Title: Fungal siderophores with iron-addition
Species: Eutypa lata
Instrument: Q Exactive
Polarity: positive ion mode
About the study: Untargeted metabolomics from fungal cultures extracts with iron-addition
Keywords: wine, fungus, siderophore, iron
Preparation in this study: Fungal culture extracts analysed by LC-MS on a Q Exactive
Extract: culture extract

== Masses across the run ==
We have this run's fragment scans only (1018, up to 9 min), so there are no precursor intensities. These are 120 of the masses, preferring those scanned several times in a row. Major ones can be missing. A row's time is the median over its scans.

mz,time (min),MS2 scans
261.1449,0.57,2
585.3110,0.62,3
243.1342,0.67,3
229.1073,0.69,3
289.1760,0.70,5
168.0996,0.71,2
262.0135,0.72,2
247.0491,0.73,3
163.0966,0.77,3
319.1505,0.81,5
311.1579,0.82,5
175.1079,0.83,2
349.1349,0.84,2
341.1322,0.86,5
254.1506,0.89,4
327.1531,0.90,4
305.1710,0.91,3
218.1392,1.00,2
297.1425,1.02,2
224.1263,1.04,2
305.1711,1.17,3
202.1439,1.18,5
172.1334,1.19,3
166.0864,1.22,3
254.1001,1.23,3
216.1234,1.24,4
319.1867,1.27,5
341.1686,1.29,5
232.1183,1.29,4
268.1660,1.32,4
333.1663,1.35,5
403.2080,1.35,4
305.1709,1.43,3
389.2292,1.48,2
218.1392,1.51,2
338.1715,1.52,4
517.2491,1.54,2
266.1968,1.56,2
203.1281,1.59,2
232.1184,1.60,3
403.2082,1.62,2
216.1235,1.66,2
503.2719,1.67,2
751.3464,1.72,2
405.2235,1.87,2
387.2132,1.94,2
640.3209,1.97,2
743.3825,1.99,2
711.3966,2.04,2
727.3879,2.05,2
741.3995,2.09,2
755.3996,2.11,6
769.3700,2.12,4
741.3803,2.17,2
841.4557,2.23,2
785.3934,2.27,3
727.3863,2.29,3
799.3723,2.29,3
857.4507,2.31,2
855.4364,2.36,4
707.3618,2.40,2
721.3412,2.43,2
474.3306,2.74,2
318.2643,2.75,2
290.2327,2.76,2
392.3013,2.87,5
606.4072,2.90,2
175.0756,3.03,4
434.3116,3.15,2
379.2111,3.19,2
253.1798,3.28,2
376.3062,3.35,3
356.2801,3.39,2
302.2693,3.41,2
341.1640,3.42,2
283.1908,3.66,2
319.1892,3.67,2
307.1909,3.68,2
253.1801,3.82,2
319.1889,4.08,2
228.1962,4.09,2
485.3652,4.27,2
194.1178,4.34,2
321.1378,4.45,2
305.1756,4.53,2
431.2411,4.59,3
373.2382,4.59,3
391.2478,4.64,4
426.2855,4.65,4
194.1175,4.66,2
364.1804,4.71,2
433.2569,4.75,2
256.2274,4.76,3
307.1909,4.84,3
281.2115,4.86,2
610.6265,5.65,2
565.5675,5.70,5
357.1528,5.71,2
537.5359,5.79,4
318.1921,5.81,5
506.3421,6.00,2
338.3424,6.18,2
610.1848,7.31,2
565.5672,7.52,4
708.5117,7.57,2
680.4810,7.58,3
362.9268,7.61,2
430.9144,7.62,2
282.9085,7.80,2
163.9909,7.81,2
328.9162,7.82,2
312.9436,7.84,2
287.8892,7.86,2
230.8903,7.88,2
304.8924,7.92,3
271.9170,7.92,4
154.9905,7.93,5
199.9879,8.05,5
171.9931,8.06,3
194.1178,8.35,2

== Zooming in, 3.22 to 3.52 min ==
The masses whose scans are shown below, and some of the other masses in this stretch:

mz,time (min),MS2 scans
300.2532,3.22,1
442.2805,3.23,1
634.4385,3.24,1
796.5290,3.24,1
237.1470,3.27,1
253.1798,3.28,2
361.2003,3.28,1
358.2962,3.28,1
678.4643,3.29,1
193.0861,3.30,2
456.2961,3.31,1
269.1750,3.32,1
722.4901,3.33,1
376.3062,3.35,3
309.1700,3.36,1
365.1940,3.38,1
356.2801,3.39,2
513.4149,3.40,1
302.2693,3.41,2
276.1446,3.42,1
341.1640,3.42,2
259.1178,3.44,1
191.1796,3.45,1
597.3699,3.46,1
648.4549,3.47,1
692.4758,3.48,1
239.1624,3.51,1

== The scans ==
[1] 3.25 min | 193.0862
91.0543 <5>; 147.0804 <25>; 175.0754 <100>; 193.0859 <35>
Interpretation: C11H13O3+; most likely C11H12O3 as [M+H]+. No structure assigned.
Chance of each structure for C11H12O3 [M+H]+: 5-Methylmellein, Cc1ccc(O)c2c1CC(C)OC2=O (0.13) | 8-methoxy-3-methyl-3,4-dihydro-1H-2-benzopyran-1-one, COc1cccc2c1C(=O)OC(C)C2 (0.13) | 8-hydroxy-3,7-dimethyl-3,4-dihydroisochromen-1-one, Cc1ccc2c(c1O)C(=O)OC(C)C2 (0.05) | 8-hydroxy-3,6-dimethyl-3,4-dihydroisochromen-1-one, Cc1cc(O)c2c(c1)CC(C)OC2=O (0.05) | something else (0.64)
Peak formulas, by exact mass: 193.0859 C11H13O3+ precursor | 175.0754 C11H11O2+ (H2O lost) | 147.0804 C10H11O+ (CH2O2 lost) | 91.0543 C7H7+

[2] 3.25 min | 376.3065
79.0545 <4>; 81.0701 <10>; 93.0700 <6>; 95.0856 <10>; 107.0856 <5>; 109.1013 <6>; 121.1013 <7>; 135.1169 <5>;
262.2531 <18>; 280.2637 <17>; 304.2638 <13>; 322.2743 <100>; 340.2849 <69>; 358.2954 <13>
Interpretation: Ion formula C20H42NO5+; adduct and structure open.
Peak formulas, by exact mass: 358.2954 C20H40NO4+ (H2O lost) | 340.2849 C20H38NO3+ (2 H2O lost) | 322.2743 C20H36NO2+ (3 H2O lost) | 304.2638 C20H34NO+ | 280.2637 C18H34NO+ | 262.2531 C18H32N+ | 135.1169 C10H15+ | 121.1013 C9H13+ | 109.1013 C8H13+ | 107.0856 C8H11+ | 95.0856 C7H11+ | 93.0700 C7H9+ | 81.0701 C6H9+

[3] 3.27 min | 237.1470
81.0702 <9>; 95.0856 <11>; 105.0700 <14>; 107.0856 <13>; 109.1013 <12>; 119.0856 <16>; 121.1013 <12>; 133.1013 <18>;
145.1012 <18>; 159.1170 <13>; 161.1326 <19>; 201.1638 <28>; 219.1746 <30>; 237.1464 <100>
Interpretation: C12H22NaO3+; most likely C12H22O3 as [M+Na]+. No structure assigned. Another ion of the same compound would help confirm this.
Peak formulas, by exact mass: 237.1464 C12H22NaO3+ precursor | 161.1326 C12H17+ | 159.1170 C12H15+ | 145.1012 C11H13+ | 133.1013 C10H13+ | 121.1013 C9H13+ | 119.0856 C9H11+ | 109.1013 C8H13+ | 107.0856 C8H11+ | 105.0700 C8H9+ | 95.0856 C7H11+ | 81.0702 C6H9+

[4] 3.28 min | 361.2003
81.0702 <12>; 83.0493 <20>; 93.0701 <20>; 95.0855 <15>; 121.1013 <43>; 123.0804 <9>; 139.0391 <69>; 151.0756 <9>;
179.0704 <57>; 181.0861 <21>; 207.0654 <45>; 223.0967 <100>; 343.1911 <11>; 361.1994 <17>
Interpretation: Ion formula C21H29O5+; adduct and structure open.
Peak formulas, by exact mass: 361.1994 C21H29O5+ precursor | 343.1911 C21H27O4+ (H2O lost) | 223.0967 C12H15O4+ | 207.0654 C11H11O4+ | 181.0861 C10H13O3+ | 179.0704 C10H11O3+ | 151.0756 C9H11O2+ | 139.0391 C7H7O3+ | 123.0804 C8H11O+ | 121.1013 C9H13+ | 95.0855 C7H11+ | 93.0701 C7H9+ | 83.0493 C5H7O+ | 81.0702 C6H9+

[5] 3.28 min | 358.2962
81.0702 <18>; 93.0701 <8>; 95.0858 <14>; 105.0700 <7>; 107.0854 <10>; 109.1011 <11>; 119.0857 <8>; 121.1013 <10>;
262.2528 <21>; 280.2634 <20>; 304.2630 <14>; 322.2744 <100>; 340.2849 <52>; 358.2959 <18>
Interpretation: Ion formula C20H40NO4+; adduct and structure open.
Peak formulas, by exact mass: 358.2959 C20H40NO4+ precursor | 340.2849 C20H38NO3+ (H2O lost) | 322.2744 C20H36NO2+ (2 H2O lost) | 304.2630 C20H34NO+ (3 H2O lost) | 280.2634 C18H34NO+ (C2H6O3 lost) | 262.2528 C18H32N+ | 121.1013 C9H13+ | 119.0857 C9H11+ | 109.1011 C8H13+ | 107.0854 C8H11+ | 105.0700 C8H9+ | 95.0858 C7H11+ | 93.0701 C7H9+ | 81.0702 C6H9+

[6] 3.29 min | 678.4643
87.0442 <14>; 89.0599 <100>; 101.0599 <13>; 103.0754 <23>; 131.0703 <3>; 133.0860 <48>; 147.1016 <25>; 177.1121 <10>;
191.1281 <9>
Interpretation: C31H68NO14+; most likely C31H64O14 as [M+NH4]+. No structure assigned.
Peak formulas, by exact mass: 191.1281 C9H19O4+ | 177.1121 C8H17O4+ | 147.1016 C7H15O3+ | 133.0860 C6H13O3+ | 103.0754 C5H11O2+ | 101.0599 C5H9O2+ | 89.0599 C4H9O2+ | 87.0442 C4H7O2+

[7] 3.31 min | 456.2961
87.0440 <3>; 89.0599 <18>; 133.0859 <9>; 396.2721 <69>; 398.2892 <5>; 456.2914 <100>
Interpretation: Fragments with one fitting formula: 133.0859 C6H13O3+, 89.0599 C4H9O2+. Formula: undetermined. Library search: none.

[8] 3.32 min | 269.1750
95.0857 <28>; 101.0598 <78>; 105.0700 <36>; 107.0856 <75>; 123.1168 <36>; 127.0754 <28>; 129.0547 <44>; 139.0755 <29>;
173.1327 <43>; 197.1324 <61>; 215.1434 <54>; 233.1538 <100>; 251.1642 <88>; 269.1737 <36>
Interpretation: Ion formula C15H25O4+; adduct and structure open.
Peak formulas, by exact mass: 269.1737 C15H25O4+ precursor | 251.1642 C15H23O3+ (H2O lost) | 233.1538 C15H21O2+ (2 H2O lost) | 215.1434 C15H19O+ (3 H2O lost) | 197.1324 C15H17+ | 173.1327 C13H17+ | 139.0755 C8H11O2+ | 129.0547 C6H9O3+ | 127.0754 C7H11O2+ | 123.1168 C9H15+ | 107.0856 C8H11+ | 105.0700 C8H9+ | 101.0598 C5H9O2+ | 95.0857 C7H11+

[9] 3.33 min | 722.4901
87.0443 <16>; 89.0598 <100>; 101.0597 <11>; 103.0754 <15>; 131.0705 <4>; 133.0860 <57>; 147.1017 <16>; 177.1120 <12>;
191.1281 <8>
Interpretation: Fragments with one fitting formula: 147.1017 C7H15O3+, 133.0860 C6H13O3+, 103.0754 C5H11O2+, 101.0597 C5H9O2+, 89.0598 C4H9O2+, 87.0443 C4H7O2+. Formula: undetermined. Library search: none.

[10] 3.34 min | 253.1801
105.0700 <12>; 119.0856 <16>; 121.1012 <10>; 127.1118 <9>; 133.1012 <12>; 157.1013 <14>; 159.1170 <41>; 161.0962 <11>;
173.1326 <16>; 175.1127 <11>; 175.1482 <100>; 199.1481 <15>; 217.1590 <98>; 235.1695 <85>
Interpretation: C15H25O3+; most likely C15H24O3 as [M+H]+. No structure assigned.
Peak formulas, by exact mass: 235.1695 C15H23O2+ (H2O lost) | 217.1590 C15H21O+ (2 H2O lost) | 199.1481 C15H19+ (3 H2O lost) | 175.1482 C13H19+ (C2H6O3 lost) | 175.1127 C12H15O+ | 173.1326 C13H17+ | 159.1170 C12H15+ | 157.1013 C12H13+ | 133.1012 C10H13+ | 127.1118 C8H15O+ | 121.1012 C9H13+ | 119.0856 C9H11+ | 105.0700 C8H9+

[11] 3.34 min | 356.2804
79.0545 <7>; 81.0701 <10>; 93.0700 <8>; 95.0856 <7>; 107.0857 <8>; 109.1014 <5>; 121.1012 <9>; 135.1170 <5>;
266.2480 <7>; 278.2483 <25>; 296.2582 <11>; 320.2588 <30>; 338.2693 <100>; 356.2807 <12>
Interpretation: Level 3: related to the [M+H]+ ion of rosiptor, C=C1CCC2C(CN)C(C3(C)CCC(O)CC3CO)CCC12C, with +H2O2 (+34.0055 Da). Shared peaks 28, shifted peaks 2. So [M+H]+ of C20H37NO4. Treat the relationship as a lead only.
Peak formulas, by exact mass: 356.2807 C20H38NO4+ precursor | 338.2693 C20H36NO3+ (H2O lost) | 320.2588 C20H34NO2+ (2 H2O lost) | 135.1170 C10H15+ | 121.1012 C9H13+ | 109.1014 C8H13+ | 107.0857 C8H11+ | 95.0856 C7H11+ | 93.0700 C7H9+ | 81.0701 C6H9+ | 79.0545 C6H7+

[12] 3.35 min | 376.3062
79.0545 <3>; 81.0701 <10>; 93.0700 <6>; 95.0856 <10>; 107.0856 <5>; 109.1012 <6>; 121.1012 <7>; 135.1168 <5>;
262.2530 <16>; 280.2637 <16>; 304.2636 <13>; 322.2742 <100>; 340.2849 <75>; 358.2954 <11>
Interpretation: Ion formula C20H42NO5+; adduct and structure open.
Peak formulas, by exact mass: 358.2954 C20H40NO4+ (H2O lost) | 340.2849 C20H38NO3+ (2 H2O lost) | 322.2742 C20H36NO2+ (3 H2O lost) | 304.2636 C20H34NO+ | 280.2637 C18H34NO+ | 262.2530 C18H32N+ | 135.1168 C10H15+ | 121.1012 C9H13+ | 109.1012 C8H13+ | 107.0856 C8H11+ | 95.0856 C7H11+ | 93.0700 C7H9+ | 81.0701 C6H9+

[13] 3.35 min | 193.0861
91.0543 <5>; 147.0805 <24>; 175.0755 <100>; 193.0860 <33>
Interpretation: Ion formula C11H13O3+; adduct and structure open.
Peak formulas, by exact mass: 193.0860 C11H13O3+ precursor | 175.0755 C11H11O2+ (H2O lost) | 147.0805 C10H11O+ (CH2O2 lost) | 91.0543 C7H7+

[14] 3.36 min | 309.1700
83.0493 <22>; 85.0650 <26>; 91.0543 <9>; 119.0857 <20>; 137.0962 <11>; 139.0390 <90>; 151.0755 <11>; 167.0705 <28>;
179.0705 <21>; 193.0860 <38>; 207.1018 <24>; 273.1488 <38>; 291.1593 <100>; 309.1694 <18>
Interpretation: Ion formula C17H25O5+; adduct and structure open.
Peak formulas, by exact mass: 309.1694 C17H25O5+ precursor | 291.1593 C17H23O4+ (H2O lost) | 273.1488 C17H21O3+ (2 H2O lost) | 207.1018 C12H15O3+ | 193.0860 C11H13O3+ | 179.0705 C10H11O3+ | 167.0705 C9H11O3+ | 151.0755 C9H11O2+ | 139.0390 C7H7O3+ | 137.0962 C9H13O+ | 119.0857 C9H11+ | 91.0543 C7H7+ | 85.0650 C5H9O+ | 83.0493 C5H7O+

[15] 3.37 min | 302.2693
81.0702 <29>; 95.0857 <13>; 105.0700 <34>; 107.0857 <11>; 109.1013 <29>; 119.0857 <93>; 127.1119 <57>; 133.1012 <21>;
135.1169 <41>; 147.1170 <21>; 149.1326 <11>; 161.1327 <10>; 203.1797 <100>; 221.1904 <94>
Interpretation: Tentative composition C17H36NO3+.
Peak formulas, by exact mass: 221.1904 C15H25O+ | 203.1797 C15H23+ | 161.1327 C12H17+ | 149.1326 C11H17+ | 147.1170 C11H15+ | 135.1169 C10H15+ | 133.1012 C10H13+ | 127.1119 C8H15O+ | 119.0857 C9H11+ | 109.1013 C8H13+ | 107.0857 C8H11+ | 105.0700 C8H9+ | 95.0857 C7H11+ | 81.0702 C6H9+

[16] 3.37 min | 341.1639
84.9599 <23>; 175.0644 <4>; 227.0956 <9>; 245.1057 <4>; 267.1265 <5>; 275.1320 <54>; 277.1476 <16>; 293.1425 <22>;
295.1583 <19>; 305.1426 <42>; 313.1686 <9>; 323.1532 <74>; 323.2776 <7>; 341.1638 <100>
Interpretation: Likely calcium adduct ion: CaC16H29O5+.

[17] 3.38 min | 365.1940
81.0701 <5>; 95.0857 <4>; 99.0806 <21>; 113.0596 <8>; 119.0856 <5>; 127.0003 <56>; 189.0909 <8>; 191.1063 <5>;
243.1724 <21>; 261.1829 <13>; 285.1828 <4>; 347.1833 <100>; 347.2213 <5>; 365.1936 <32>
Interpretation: C18H30NaO6+; most likely C18H30O6 as [M+Na]+. No structure assigned.
Peak formulas, by exact mass: 365.1936 C18H30NaO6+ precursor | 347.1833 C18H28NaO5+ (H2O lost) | 261.1829 C15H26NaO2+ | 243.1724 C15H24NaO+ | 191.1063 C12H15O2+ | 189.0909 C12H13O2+ | 127.0003 C3H4NaO4+ | 119.0856 C9H11+ | 113.0596 C6H9O2+ | 99.0806 C6H11O+ | 95.0857 C7H11+ | 81.0701 C6H9+

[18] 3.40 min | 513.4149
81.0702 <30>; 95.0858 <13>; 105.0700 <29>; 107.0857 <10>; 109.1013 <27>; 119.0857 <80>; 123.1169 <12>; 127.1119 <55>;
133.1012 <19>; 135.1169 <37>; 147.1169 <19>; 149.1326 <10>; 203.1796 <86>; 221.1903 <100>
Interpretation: Formula candidates: C30H57O6+, score 0.82. The first would be C30H56O6 as [M+H]+. Assuming C30H57O6+: fragments: 221.1903 C15H25O+, 203.1796 C15H23+, 149.1326 C11H17+, 147.1169 C11H15+, 135.1169 C10H15+, 133.1012 C10H13+, 127.1119 C8H15O+, 123.1169 C9H15+, 119.0857 C9H11+, 109.1013 C8H13+, 107.0857 C8H11+, 105.0700 C8H9+, 95.0858 C7H11+, 81.0702 C6H9+. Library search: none.

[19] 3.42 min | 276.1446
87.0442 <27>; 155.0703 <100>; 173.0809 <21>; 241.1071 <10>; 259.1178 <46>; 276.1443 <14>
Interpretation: Ion formula C12H22NO6+; adduct and structure open.
Peak formulas, by exact mass: 276.1443 C12H22NO6+ precursor | 259.1178 C12H19O6+ (NH3 lost) | 241.1071 C12H17O5+ (H2O + NH3 lost) | 173.0809 C8H13O4+ | 155.0703 C8H11O3+ | 87.0442 C4H7O2+

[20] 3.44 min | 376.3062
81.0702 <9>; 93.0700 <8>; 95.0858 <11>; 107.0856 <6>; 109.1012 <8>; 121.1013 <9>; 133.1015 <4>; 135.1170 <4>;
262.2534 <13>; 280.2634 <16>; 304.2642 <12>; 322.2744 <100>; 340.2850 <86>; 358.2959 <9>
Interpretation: Ion formula C20H42NO5+; adduct and structure open.
Peak formulas, by exact mass: 358.2959 C20H40NO4+ (H2O lost) | 340.2850 C20H38NO3+ (2 H2O lost) | 322.2744 C20H36NO2+ (3 H2O lost) | 304.2642 C20H34NO+ | 280.2634 C18H34NO+ | 262.2534 C18H32N+ | 135.1170 C10H15+ | 133.1015 C10H13+ | 121.1013 C9H13+ | 109.1012 C8H13+ | 107.0856 C8H11+ | 95.0858 C7H11+ | 93.0700 C7H9+ | 81.0702 C6H9+

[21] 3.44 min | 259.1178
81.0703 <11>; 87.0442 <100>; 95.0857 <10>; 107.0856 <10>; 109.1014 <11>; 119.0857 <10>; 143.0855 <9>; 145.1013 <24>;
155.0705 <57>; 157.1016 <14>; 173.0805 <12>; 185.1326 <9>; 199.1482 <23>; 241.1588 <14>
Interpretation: Ion formula C12H19O6+; adduct and structure open. Another ion of the same compound would help confirm this.
Peak formulas, by exact mass: 173.0805 C8H13O4+ (C4H6O2 lost) | 155.0705 C8H11O3+ | 145.1013 C11H13+ | 143.0855 C11H11+ | 119.0857 C9H11+ | 109.1014 C8H13+ | 107.0856 C8H11+ | 95.0857 C7H11+ | 87.0442 C4H7O2+ | 81.0703 C6H9+

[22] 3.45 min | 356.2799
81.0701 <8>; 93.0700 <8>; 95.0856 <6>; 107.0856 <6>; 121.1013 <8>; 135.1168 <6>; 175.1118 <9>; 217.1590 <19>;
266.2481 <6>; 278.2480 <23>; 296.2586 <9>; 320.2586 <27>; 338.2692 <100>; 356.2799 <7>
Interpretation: C20H38NO4+; most likely C20H37NO4 as [M+H]+. No structure assigned.
Peak formulas, by exact mass: 356.2799 C20H38NO4+ precursor | 338.2692 C20H36NO3+ (H2O lost) | 320.2586 C20H34NO2+ (2 H2O lost) | 296.2586 C18H34NO2+ (C2H4O2 lost) | 278.2480 C18H32NO+ (C2H6O3 lost) | 266.2481 C17H32NO+ (C3H6O3 lost) | 175.1118 C12H15O+ | 135.1168 C10H15+ | 121.1013 C9H13+ | 107.0856 C8H11+ | 95.0856 C7H11+ | 93.0700 C7H9+ | 81.0701 C6H9+

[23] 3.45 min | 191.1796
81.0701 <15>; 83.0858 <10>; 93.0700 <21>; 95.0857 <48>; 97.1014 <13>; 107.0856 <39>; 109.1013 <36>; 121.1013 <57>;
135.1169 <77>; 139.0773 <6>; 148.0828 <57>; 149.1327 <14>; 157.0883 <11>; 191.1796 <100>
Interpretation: Ion formula C14H23+; adduct and structure open.
Peak formulas, by exact mass: 191.1796 C14H23+ precursor | 149.1327 C11H17+ (C3H6 lost) | 135.1169 C10H15+ (C4H8 lost) | 121.1013 C9H13+ (C5H10 lost) | 109.1013 C8H13+ (C6H10 lost) | 107.0856 C8H11+ (C6H12 lost) | 97.1014 C7H13+ (C7H10 lost) | 95.0857 C7H11+ (C7H12 lost) | 93.0700 C7H9+ (C7H14 lost) | 83.0858 C6H11+ | 81.0701 C6H9+

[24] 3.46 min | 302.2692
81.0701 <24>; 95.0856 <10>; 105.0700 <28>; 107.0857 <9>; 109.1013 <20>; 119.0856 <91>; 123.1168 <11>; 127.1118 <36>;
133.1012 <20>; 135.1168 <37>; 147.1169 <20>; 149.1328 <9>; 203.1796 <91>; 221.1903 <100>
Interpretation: Tentative composition C17H36NO3+.
Peak formulas, by exact mass: 221.1903 C15H25O+ | 203.1796 C15H23+ | 149.1328 C11H17+ | 147.1169 C11H15+ | 135.1168 C10H15+ | 133.1012 C10H13+ | 127.1118 C8H15O+ | 123.1168 C9H15+ | 119.0856 C9H11+ | 109.1013 C8H13+ | 107.0857 C8H11+ | 105.0700 C8H9+ | 95.0856 C7H11+ | 81.0701 C6H9+

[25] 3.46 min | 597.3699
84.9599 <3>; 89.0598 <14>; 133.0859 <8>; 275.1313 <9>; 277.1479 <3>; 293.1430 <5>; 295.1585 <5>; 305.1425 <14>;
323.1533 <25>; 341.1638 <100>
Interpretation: Fragments with one fitting formula: 133.0859 C6H13O3+, 89.0598 C4H9O2+. Formula: undetermined. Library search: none.

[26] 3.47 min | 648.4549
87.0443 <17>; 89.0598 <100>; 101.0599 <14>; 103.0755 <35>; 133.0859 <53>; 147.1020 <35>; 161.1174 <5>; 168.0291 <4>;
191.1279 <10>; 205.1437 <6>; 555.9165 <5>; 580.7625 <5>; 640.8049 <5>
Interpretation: C30H66NO13+; most likely C30H62O13 as [M+NH4]+. No structure assigned. Class: Organooxygen compounds.
Peak formulas, by exact mass: 205.1437 C10H21O4+ | 191.1279 C9H19O4+ | 161.1174 C8H17O3+ | 147.1020 C7H15O3+ | 133.0859 C6H13O3+ | 103.0755 C5H11O2+ | 101.0599 C5H9O2+ | 89.0598 C4H9O2+ | 87.0443 C4H7O2+

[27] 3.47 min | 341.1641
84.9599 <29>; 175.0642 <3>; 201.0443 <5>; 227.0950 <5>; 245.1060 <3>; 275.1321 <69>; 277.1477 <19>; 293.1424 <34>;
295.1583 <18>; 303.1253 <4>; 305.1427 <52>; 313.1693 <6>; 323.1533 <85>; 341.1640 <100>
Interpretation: Likely calcium adduct ion: CaC16H29O5+.

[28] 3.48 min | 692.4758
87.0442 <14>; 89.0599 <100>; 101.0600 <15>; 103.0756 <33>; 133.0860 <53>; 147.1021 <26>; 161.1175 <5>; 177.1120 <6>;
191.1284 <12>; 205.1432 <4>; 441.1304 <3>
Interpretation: Fragments with one fitting formula: 147.1021 C7H15O3+, 133.0860 C6H13O3+, 103.0756 C5H11O2+, 101.0600 C5H9O2+, 89.0599 C4H9O2+, 87.0442 C4H7O2+. Formula candidates: C39H66NO9+, score 0.37. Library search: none.

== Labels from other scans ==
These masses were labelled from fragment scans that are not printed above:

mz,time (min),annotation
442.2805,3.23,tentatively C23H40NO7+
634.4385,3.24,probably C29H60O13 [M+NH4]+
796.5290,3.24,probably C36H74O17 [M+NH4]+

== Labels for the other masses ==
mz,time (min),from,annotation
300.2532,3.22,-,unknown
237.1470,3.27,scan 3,probably C12H22O3 [M+Na]+
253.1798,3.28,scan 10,probably C15H24O3 [M+H]+
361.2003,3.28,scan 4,C21H29O5+
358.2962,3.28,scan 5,C20H40NO4+
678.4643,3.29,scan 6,probably C31H64O14 [M+NH4]+
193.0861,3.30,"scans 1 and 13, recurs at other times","probably C11H12O3 [M+H]+ (perhaps background, or a peak's tail)"
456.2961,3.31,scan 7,unknown
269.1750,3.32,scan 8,C15H25O4+
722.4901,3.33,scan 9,unknown
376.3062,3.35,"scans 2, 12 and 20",C20H42NO5+
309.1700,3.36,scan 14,C17H25O5+
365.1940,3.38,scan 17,probably C18H30O6 [M+Na]+
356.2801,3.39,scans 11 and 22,probably C20H37NO4 [M+H]+
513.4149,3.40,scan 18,unknown
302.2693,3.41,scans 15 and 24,tentatively C17H36NO3+
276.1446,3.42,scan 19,C12H22NO6+
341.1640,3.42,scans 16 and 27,probably a calcium adduct ion
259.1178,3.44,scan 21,probably C12H19O6+
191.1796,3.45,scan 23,C14H23+
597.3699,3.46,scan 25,unknown
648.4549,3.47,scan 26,probably C30H62O13 [M+NH4]+
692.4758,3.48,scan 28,unknown
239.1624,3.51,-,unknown